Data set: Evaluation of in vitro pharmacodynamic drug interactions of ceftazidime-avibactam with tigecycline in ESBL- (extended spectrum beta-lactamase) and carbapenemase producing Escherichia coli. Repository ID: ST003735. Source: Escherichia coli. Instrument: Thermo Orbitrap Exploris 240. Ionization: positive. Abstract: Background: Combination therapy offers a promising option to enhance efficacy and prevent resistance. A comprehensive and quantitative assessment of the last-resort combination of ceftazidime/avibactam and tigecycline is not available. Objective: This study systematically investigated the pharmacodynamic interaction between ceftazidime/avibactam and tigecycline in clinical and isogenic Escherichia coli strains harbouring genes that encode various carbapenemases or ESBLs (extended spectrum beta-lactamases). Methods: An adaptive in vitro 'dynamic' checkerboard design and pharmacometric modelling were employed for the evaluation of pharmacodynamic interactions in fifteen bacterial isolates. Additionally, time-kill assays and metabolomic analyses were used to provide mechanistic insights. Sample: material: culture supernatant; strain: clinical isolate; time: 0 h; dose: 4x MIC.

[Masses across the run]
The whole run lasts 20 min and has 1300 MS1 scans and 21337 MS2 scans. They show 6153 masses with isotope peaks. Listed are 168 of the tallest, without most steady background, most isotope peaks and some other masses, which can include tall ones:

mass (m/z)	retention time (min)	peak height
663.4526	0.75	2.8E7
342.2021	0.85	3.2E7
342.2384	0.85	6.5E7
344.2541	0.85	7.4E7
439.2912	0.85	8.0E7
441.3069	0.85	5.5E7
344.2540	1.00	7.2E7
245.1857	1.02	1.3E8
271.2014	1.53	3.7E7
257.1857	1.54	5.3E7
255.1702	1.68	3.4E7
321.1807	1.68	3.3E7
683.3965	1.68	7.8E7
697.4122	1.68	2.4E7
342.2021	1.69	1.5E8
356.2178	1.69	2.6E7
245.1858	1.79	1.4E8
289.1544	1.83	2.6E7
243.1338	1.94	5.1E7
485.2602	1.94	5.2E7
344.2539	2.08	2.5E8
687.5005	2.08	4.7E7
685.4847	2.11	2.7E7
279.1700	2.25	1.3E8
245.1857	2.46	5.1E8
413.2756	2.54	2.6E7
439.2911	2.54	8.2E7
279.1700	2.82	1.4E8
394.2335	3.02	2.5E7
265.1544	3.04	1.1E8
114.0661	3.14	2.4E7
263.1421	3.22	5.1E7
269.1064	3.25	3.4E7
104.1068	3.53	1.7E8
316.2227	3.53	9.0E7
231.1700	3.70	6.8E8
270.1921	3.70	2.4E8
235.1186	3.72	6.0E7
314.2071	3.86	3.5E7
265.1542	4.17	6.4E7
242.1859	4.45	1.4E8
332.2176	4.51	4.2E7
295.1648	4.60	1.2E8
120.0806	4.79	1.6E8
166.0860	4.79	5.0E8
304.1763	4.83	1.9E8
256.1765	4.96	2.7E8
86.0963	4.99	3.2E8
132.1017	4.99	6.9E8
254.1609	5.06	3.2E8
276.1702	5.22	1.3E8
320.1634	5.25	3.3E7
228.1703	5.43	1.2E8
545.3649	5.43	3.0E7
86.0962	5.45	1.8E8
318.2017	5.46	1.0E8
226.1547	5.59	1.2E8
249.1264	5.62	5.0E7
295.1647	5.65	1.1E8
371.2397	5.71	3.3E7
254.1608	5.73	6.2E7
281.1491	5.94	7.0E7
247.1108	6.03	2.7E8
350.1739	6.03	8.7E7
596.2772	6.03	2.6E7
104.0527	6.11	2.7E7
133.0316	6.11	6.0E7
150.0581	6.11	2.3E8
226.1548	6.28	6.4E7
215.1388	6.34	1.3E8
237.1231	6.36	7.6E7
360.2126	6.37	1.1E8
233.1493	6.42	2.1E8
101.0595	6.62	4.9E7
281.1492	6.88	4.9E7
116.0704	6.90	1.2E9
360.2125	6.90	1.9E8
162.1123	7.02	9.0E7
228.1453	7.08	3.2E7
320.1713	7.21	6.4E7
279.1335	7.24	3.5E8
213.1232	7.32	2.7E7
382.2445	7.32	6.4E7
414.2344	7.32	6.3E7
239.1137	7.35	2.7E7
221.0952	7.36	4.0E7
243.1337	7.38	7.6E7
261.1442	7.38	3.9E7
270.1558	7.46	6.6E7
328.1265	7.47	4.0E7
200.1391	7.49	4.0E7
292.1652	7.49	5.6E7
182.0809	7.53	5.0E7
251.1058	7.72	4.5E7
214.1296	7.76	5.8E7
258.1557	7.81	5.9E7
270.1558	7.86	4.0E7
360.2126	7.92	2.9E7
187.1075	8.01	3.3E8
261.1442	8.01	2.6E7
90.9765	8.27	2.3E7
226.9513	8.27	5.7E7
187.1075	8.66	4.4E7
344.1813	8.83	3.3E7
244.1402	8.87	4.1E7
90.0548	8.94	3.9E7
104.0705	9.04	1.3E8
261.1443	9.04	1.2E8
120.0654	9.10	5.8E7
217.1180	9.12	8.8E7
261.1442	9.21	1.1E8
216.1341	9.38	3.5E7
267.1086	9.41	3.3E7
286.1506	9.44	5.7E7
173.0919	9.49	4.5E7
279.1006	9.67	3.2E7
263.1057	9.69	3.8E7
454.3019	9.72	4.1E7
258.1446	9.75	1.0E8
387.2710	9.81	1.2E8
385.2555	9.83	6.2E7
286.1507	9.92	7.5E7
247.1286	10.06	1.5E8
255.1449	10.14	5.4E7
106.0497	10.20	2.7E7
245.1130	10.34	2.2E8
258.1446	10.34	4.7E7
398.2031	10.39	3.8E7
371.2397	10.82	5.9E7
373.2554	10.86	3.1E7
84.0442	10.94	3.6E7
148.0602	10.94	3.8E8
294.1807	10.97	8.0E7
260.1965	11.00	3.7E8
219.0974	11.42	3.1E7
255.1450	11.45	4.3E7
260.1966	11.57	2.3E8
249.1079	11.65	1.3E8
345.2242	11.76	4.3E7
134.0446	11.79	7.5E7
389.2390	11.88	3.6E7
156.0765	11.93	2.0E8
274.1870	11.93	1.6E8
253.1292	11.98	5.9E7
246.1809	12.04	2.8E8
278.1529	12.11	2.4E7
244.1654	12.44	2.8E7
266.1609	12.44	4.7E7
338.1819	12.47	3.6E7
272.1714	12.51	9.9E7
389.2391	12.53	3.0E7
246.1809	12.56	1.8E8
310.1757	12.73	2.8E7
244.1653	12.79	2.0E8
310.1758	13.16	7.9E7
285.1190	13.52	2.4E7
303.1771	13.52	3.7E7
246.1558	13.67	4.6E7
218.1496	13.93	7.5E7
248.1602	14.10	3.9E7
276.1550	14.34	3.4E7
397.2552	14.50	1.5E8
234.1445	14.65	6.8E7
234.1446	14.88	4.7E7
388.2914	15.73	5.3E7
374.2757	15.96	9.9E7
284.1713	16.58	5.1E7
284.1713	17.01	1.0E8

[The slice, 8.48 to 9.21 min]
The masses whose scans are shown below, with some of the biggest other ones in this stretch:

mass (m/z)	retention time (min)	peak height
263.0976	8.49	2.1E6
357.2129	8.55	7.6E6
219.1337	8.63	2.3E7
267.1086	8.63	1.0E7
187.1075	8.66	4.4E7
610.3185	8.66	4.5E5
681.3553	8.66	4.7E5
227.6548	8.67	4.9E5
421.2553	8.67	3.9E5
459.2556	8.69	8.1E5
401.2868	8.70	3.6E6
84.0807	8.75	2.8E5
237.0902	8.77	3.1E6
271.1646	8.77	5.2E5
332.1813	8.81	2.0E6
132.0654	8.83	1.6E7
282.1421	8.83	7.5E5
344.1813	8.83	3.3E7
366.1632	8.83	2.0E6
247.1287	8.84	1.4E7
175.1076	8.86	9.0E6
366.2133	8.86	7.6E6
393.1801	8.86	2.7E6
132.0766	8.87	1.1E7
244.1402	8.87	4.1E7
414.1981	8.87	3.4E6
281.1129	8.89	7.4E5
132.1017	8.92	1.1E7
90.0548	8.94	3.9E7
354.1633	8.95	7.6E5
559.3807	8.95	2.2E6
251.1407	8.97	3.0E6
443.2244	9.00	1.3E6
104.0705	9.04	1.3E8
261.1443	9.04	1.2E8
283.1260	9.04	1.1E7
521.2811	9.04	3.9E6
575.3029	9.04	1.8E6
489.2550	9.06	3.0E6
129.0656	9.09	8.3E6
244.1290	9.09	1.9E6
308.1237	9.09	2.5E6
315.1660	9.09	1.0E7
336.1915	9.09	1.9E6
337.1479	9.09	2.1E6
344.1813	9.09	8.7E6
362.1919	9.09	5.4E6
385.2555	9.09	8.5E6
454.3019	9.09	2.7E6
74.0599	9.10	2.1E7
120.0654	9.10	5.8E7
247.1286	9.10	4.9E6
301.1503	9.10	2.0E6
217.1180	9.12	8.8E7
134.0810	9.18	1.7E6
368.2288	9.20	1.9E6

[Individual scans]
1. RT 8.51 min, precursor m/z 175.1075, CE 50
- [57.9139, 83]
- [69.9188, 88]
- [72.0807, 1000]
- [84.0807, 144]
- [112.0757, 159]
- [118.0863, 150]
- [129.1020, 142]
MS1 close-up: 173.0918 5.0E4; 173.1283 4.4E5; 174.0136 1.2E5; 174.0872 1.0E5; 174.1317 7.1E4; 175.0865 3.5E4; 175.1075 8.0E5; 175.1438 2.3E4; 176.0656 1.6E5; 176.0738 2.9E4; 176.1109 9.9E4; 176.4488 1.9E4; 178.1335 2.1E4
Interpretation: [M+H]+ of C7H14N2O3; a weak lead is Gly-Val, CC(C)C(NC(=O)CN)C(=O)O or something close to it. Likely class: Carboxylic acids and derivatives.

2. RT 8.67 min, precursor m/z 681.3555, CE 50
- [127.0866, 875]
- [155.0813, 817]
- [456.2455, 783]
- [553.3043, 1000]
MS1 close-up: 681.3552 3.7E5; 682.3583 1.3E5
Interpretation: Likely formula C30H48N8O10 ([M+H]+, ion C30H49N8O10+). Another ion of the same compound would help confirm this.

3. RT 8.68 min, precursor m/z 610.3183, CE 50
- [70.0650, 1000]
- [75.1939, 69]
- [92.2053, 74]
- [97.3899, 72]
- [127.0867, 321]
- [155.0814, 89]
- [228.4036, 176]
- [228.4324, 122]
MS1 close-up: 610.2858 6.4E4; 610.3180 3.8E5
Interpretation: Ion formula probably C27H44N7O9+.

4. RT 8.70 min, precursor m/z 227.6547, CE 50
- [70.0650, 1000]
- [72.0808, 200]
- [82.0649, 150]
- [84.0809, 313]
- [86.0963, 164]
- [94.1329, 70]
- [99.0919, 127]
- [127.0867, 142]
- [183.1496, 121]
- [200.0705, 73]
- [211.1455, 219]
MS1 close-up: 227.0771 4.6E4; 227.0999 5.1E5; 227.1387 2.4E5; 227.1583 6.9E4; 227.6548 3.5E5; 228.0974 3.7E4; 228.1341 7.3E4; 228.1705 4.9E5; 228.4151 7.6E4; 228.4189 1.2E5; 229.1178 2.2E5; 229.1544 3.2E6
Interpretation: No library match. No confident formula.

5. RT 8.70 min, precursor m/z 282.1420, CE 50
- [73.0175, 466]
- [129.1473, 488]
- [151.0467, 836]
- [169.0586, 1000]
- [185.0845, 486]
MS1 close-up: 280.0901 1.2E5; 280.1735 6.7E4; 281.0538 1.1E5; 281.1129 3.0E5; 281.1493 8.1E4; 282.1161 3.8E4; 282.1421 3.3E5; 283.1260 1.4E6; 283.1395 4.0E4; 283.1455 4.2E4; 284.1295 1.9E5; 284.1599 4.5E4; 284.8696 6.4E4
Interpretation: Ion formula probably C11H21N3NaO4+. This scan alone may not settle the call.

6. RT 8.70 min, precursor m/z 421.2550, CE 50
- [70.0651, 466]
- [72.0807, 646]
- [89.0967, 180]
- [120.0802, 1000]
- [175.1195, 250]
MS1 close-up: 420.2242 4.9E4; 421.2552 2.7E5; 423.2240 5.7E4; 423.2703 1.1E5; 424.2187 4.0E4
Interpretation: Likely formula C20H32N6O4 ([M+H]+, ion C20H33N6O4+).
Ranked candidates for C20H32N6O4 [M+H]+: phenylalanylvalylarginine, CC(C)C(NC(=O)C(N)Cc1ccccc1)C(=O)NC(CCCN=C(N)N)C(=O)O: 0.37 | Val-Phe-Arg, CC(C)C(N)C(=O)NC(Cc1ccccc1)C(=O)NC(CCCN=C(N)N)C(=O)O: 0.08 | Phe-Arg-Val, CC(C)C(NC(=O)C(CCCN=C(N)N)NC(=O)C(N)Cc1ccccc1)C(=O)O: 0.06 | something else: 0.49

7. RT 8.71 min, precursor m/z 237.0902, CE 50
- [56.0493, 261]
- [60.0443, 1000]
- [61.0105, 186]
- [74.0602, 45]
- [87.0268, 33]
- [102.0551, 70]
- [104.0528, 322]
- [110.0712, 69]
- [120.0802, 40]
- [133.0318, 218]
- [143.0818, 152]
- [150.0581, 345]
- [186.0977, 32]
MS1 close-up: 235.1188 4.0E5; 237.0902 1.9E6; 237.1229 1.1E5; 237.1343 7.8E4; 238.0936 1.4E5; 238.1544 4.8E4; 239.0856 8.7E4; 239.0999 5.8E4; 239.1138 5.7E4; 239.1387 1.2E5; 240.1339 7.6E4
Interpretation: [M+H]+ of C8H16N2O4S; a weak lead is Serylmethionine, CSCCC(NC(=O)C(N)CO)C(=O)O or something close to it. Likely class: Carboxylic acids and derivatives.

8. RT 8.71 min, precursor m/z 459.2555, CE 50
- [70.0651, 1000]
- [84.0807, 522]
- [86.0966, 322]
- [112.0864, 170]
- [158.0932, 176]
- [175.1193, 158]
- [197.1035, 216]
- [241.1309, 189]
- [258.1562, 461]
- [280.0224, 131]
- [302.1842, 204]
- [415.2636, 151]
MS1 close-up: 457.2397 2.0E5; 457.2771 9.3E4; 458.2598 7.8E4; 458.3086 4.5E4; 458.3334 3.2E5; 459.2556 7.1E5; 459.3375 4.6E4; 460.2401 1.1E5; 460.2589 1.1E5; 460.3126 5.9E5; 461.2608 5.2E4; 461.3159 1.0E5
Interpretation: Ion formula probably C19H35N6O7+. The call may need more than this one scan.

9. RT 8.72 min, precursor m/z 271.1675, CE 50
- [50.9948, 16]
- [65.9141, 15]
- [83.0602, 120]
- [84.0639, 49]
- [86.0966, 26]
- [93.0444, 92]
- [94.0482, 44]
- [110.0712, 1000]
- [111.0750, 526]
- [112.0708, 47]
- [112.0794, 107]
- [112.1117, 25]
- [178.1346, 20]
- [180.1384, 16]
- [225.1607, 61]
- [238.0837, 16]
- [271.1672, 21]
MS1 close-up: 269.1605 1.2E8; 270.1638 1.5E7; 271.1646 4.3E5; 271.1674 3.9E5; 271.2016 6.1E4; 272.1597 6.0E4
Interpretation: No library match. No confident formula. Small ions: 110.0712 C5H8N3+, 93.0444 C5H5N2+, 83.0602 C4H7N2+. Commonly read as 110.0712 (histidine immonium), though other structures fit. The spectrum may be mixed.

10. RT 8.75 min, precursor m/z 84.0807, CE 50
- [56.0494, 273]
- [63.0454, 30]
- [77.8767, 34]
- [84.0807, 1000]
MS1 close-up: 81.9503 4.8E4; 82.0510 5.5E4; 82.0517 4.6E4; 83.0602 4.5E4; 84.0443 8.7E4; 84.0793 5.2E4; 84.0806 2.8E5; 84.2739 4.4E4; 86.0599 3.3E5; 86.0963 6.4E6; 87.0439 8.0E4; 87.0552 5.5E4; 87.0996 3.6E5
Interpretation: Likely formula C5H9N ([M+H]+, ion C5H10N+).
Ranked candidates for C5H9N [M+H]+: Pentanenitrile, CCCCC#N: 0.18 | 2-Methylbutyronitrile, CCC(C)C#N: 0.05 | something else: 0.77

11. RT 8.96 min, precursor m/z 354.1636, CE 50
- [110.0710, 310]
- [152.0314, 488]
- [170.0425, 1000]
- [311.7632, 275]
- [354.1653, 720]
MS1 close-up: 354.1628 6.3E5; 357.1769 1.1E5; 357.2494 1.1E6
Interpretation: Likely formula C14H25N3O6 ([M+Na]+, ion C14H25N3NaO6+). This scan alone may not settle the call.

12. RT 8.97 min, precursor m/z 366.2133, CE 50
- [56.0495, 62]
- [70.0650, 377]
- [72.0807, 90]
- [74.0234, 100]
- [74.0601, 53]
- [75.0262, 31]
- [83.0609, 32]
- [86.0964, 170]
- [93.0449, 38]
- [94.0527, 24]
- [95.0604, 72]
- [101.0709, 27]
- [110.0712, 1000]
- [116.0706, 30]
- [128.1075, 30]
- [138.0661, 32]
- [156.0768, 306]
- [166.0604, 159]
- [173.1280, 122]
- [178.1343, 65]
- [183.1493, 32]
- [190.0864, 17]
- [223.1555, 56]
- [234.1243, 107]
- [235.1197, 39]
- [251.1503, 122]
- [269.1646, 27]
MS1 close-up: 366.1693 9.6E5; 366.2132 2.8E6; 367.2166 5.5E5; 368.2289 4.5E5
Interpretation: [M+H]+ of C17H27N5O4; a weak lead is CCC(C)C(NC(=O)C1CCCN1)C(=O)NC(Cc1cnc[nH]1)C(=O)O or something close to it.
Ranked candidates for C17H27N5O4 [M+H]+: CCC(C)C(NC(=O)C1CCCN1)C(=O)NC(Cc1cnc[nH]1)C(=O)O: 0.18 | CC(C)CC(NC(=O)C1CCCN1)C(=O)NC(Cc1cnc[nH]1)C(=O)O: 0.08 | something else: 0.74

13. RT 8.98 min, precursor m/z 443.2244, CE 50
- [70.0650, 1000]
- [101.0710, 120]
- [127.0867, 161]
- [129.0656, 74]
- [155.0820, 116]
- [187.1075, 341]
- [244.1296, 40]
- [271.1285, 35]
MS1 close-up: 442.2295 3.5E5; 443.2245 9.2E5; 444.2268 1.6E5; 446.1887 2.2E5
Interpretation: Likely formula C18H30N6O7 ([M+H]+, ion C18H31N6O7+). Likely class: Polypeptides.
Ranked candidates for C18H30N6O7 [M+H]+: CC(N)C(=O)NCC(=O)NC(C)C(=O)NCC(=O)N1CCCC1C(=O)NC(C)C(=O)O (in silico): 0.06 | CC(NC(=O)C1CCCN1C(=O)CNC(=O)C(C)NC(=O)C(C)NC(=O)CN)C(=O)O (in silico): 0.05 | something else: 0.89

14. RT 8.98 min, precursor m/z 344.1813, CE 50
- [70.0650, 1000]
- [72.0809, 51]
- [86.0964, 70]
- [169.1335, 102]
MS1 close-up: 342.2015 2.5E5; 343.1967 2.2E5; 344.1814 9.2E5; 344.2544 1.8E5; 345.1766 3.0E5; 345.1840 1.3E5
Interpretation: Likely Pro-Val-Glu, CC(C)C(NC(=O)C1CCCN1)C(=O)NC(CCC(=O)O)C(=O)O or a close isomer (C15H25N3O6, [M+H]+).

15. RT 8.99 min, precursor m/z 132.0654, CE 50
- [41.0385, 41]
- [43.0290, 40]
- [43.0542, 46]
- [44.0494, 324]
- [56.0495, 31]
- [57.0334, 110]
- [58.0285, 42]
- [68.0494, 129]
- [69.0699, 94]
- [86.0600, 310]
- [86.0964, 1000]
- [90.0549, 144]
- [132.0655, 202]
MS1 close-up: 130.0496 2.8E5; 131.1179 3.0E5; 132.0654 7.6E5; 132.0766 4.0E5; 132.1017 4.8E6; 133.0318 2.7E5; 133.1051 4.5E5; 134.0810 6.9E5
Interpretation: Ion formula C5H10NO3+; adduct and structure open. Likely class: Carboxylic acids and derivatives. The spectrum may be mixed.

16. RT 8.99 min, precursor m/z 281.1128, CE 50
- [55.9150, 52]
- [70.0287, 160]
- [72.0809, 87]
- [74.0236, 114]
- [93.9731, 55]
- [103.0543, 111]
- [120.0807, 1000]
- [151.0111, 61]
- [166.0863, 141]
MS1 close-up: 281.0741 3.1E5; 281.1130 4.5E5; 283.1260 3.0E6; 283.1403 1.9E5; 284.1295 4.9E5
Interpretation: Likely formula C13H16N2O5 ([M+H]+, ion C13H17N2O5+).
Ranked candidates for C13H16N2O5 [M+H]+: beta-aspartyl-phenylalanine, NC(CC(=O)NC(Cc1ccccc1)C(=O)O)C(=O)O: 0.12 | Asp-Phe, NC(CC(=O)O)C(=O)NC(Cc1ccccc1)C(=O)O: 0.09 | something else: 0.79

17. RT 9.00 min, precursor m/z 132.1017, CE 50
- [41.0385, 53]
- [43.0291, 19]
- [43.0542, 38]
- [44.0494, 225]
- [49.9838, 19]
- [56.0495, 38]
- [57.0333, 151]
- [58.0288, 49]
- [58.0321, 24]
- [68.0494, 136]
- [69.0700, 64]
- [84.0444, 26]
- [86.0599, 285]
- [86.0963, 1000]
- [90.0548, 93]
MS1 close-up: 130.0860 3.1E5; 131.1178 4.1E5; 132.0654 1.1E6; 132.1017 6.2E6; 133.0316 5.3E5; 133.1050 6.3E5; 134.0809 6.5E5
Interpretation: Likely Leucine, CC(C)CC(N)C(=O)O or a close isomer (C6H13NO2, [M+H]+). Likely class: Carboxylic acids and derivatives.
Ranked candidates for C6H13NO2 [M+H]+: Leucine, CC(C)CC(N)C(=O)O: 0.42 | something else: 0.58

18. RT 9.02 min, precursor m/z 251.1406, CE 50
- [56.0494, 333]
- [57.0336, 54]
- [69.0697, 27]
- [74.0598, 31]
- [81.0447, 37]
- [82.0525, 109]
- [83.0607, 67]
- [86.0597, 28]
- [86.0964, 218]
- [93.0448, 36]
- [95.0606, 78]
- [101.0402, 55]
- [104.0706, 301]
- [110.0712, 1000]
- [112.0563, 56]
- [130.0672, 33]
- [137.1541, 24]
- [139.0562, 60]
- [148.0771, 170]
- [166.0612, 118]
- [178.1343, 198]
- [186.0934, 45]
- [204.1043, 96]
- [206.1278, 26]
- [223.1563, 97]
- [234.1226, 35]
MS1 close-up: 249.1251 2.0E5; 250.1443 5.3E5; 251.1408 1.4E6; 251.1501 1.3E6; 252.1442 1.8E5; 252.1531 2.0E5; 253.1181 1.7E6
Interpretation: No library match. No confident formula. Small ions: 104.0706 C4H10NO2+, 95.0606 C5H7N2+, 86.0964 C5H12N+, 83.0607 C4H7N2+, 56.0494 C3H6N+. Commonly read as 86.0964 (leucine or isoleucine immonium), though other structures fit.

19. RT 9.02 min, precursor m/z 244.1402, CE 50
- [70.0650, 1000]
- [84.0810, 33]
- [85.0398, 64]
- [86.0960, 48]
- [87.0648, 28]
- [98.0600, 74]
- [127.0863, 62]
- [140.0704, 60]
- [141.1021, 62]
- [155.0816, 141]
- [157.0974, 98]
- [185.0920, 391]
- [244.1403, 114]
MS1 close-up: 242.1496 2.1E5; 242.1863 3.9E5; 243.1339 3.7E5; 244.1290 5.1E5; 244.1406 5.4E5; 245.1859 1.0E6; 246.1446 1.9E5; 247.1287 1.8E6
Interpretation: Likely formula C9H17N5O3 ([M+H]+, ion C9H18N5O3+). Likely class: Carboxylic acids and derivatives.

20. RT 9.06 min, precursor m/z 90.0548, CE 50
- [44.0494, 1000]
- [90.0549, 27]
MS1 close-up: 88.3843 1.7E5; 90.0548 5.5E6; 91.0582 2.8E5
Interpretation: Likely formula C3H7NO2 ([M+H]+, ion C3H8NO2+). This scan alone may not settle the call.
Ranked candidates for C3H7NO2 [M+H]+: Alanine, CC(N)C(=O)O: 0.31 | Sarcosine, CNCC(=O)O: 0.03 | beta-Alanine, NCCC(=O)O: 0.03 | something else: 0.63

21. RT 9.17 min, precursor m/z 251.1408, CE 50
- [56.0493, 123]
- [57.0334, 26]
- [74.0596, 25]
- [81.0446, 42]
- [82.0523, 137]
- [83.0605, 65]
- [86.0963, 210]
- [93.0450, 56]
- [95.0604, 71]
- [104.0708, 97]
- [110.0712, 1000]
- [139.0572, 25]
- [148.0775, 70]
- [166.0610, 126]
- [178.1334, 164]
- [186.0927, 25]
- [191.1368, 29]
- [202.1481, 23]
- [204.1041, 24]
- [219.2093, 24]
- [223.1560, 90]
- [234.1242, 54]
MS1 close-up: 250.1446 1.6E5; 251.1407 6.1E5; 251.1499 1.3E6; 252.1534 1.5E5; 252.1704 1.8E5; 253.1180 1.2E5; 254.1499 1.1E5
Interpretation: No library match. No confident formula. Small ions: 104.0708 C4H10NO2+, 95.0604 C5H7N2+, 86.0963 C5H12N+, 83.0605 C4H7N2+, 56.0493 C3H6N+. Commonly read as 86.0963 (leucine or isoleucine immonium), though other structures fit. The spectrum may be mixed.

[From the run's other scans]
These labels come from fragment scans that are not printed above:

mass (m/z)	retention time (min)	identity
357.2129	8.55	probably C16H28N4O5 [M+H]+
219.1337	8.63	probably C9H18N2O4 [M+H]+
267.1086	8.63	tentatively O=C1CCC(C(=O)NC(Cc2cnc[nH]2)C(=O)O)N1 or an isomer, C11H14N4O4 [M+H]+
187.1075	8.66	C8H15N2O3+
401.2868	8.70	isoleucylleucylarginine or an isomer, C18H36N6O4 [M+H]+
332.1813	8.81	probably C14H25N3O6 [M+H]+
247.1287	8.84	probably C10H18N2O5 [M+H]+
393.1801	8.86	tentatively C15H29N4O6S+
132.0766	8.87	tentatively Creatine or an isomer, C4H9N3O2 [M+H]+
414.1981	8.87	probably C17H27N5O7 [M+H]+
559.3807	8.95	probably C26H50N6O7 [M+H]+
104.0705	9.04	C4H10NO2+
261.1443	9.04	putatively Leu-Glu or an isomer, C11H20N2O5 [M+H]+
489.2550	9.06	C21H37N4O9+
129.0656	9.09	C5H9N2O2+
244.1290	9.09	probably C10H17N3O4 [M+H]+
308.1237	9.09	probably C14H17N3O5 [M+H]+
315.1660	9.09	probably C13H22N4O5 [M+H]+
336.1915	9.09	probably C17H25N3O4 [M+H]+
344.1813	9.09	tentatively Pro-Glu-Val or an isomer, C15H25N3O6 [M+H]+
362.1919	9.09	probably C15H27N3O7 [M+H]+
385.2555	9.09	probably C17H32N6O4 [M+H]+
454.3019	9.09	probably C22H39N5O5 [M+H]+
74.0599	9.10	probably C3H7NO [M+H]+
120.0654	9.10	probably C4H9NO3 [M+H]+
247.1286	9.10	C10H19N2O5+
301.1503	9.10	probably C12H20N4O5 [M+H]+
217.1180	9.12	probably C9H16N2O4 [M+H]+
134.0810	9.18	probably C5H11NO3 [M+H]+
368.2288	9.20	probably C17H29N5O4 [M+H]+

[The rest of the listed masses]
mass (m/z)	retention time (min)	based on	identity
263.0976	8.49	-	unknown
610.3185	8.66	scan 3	tentatively C27H44N7O9+
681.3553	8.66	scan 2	probably C30H48N8O10 [M+H]+
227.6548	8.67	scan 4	unknown
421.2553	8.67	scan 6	probably C20H32N6O4 [M+H]+
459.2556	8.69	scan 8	tentatively C19H35N6O7+
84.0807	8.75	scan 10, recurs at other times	probably C5H9N [M+H]+ (perhaps background, or a peak's tail)
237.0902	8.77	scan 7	tentatively Serylmethionine or an isomer, C8H16N2O4S [M+H]+
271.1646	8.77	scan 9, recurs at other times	unknown (perhaps background, or a peak's tail)
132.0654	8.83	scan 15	C5H10NO3+ (the spectrum may be mixed)
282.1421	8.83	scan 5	tentatively C11H21N3NaO4+
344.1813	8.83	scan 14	likely Pro-Val-Glu or an isomer, C15H25N3O6 [M+H]+
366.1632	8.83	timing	probably [M+Na]+ of the molecule that gives 344.1813 (likely Pro-Val-Glu or an isomer)
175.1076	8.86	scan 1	tentatively Gly-Val or an isomer, C7H14N2O3 [M+H]+
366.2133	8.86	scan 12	tentatively CCC(C)C(NC(=O)C1CCCN1)C(=O)NC(Cc1cnc[nH]1)C(=O)O or an isomer, C17H27N5O4 [M+H]+
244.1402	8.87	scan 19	probably C9H17N5O3 [M+H]+
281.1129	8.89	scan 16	probably C13H16N2O5 [M+H]+
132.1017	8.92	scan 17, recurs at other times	likely Leucine or an isomer, C6H13NO2 [M+H]+ (perhaps background, or a peak's tail)
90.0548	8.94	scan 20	probably C3H7NO2 [M+H]+
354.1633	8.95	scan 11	probably C14H25N3O6 [M+Na]+
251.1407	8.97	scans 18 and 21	unknown
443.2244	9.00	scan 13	probably C18H30N6O7 [M+H]+
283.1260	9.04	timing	probably [M+Na]+ of the molecule that gives 261.1443 (putatively Leu-Glu or an isomer)
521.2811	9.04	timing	probably [2M+H]+ of the molecule that gives 261.1443 (putatively Leu-Glu or an isomer)
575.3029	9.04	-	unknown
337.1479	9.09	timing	probably [M+Na]+ of the molecule that gives 315.1660 (C13H22N4O5)

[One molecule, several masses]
- At 8.83 min, 2 masses probably come from one molecule, likely Pro-Val-Glu or an isomer (C15H25N3O6): 344.1813 [M+H]+ and 366.1632 [M+Na]+.
- At 9.04 min, 3 masses probably come from one molecule, putatively Leu-Glu or an isomer (C11H20N2O5): 261.1443 [M+H]+, 283.1260 [M+Na]+ and 521.2811 [2M+H]+.
- At 9.09 min, 2 masses probably come from one molecule, C13H22N4O5: 315.1660 [M+H]+ and 337.1479 [M+Na]+.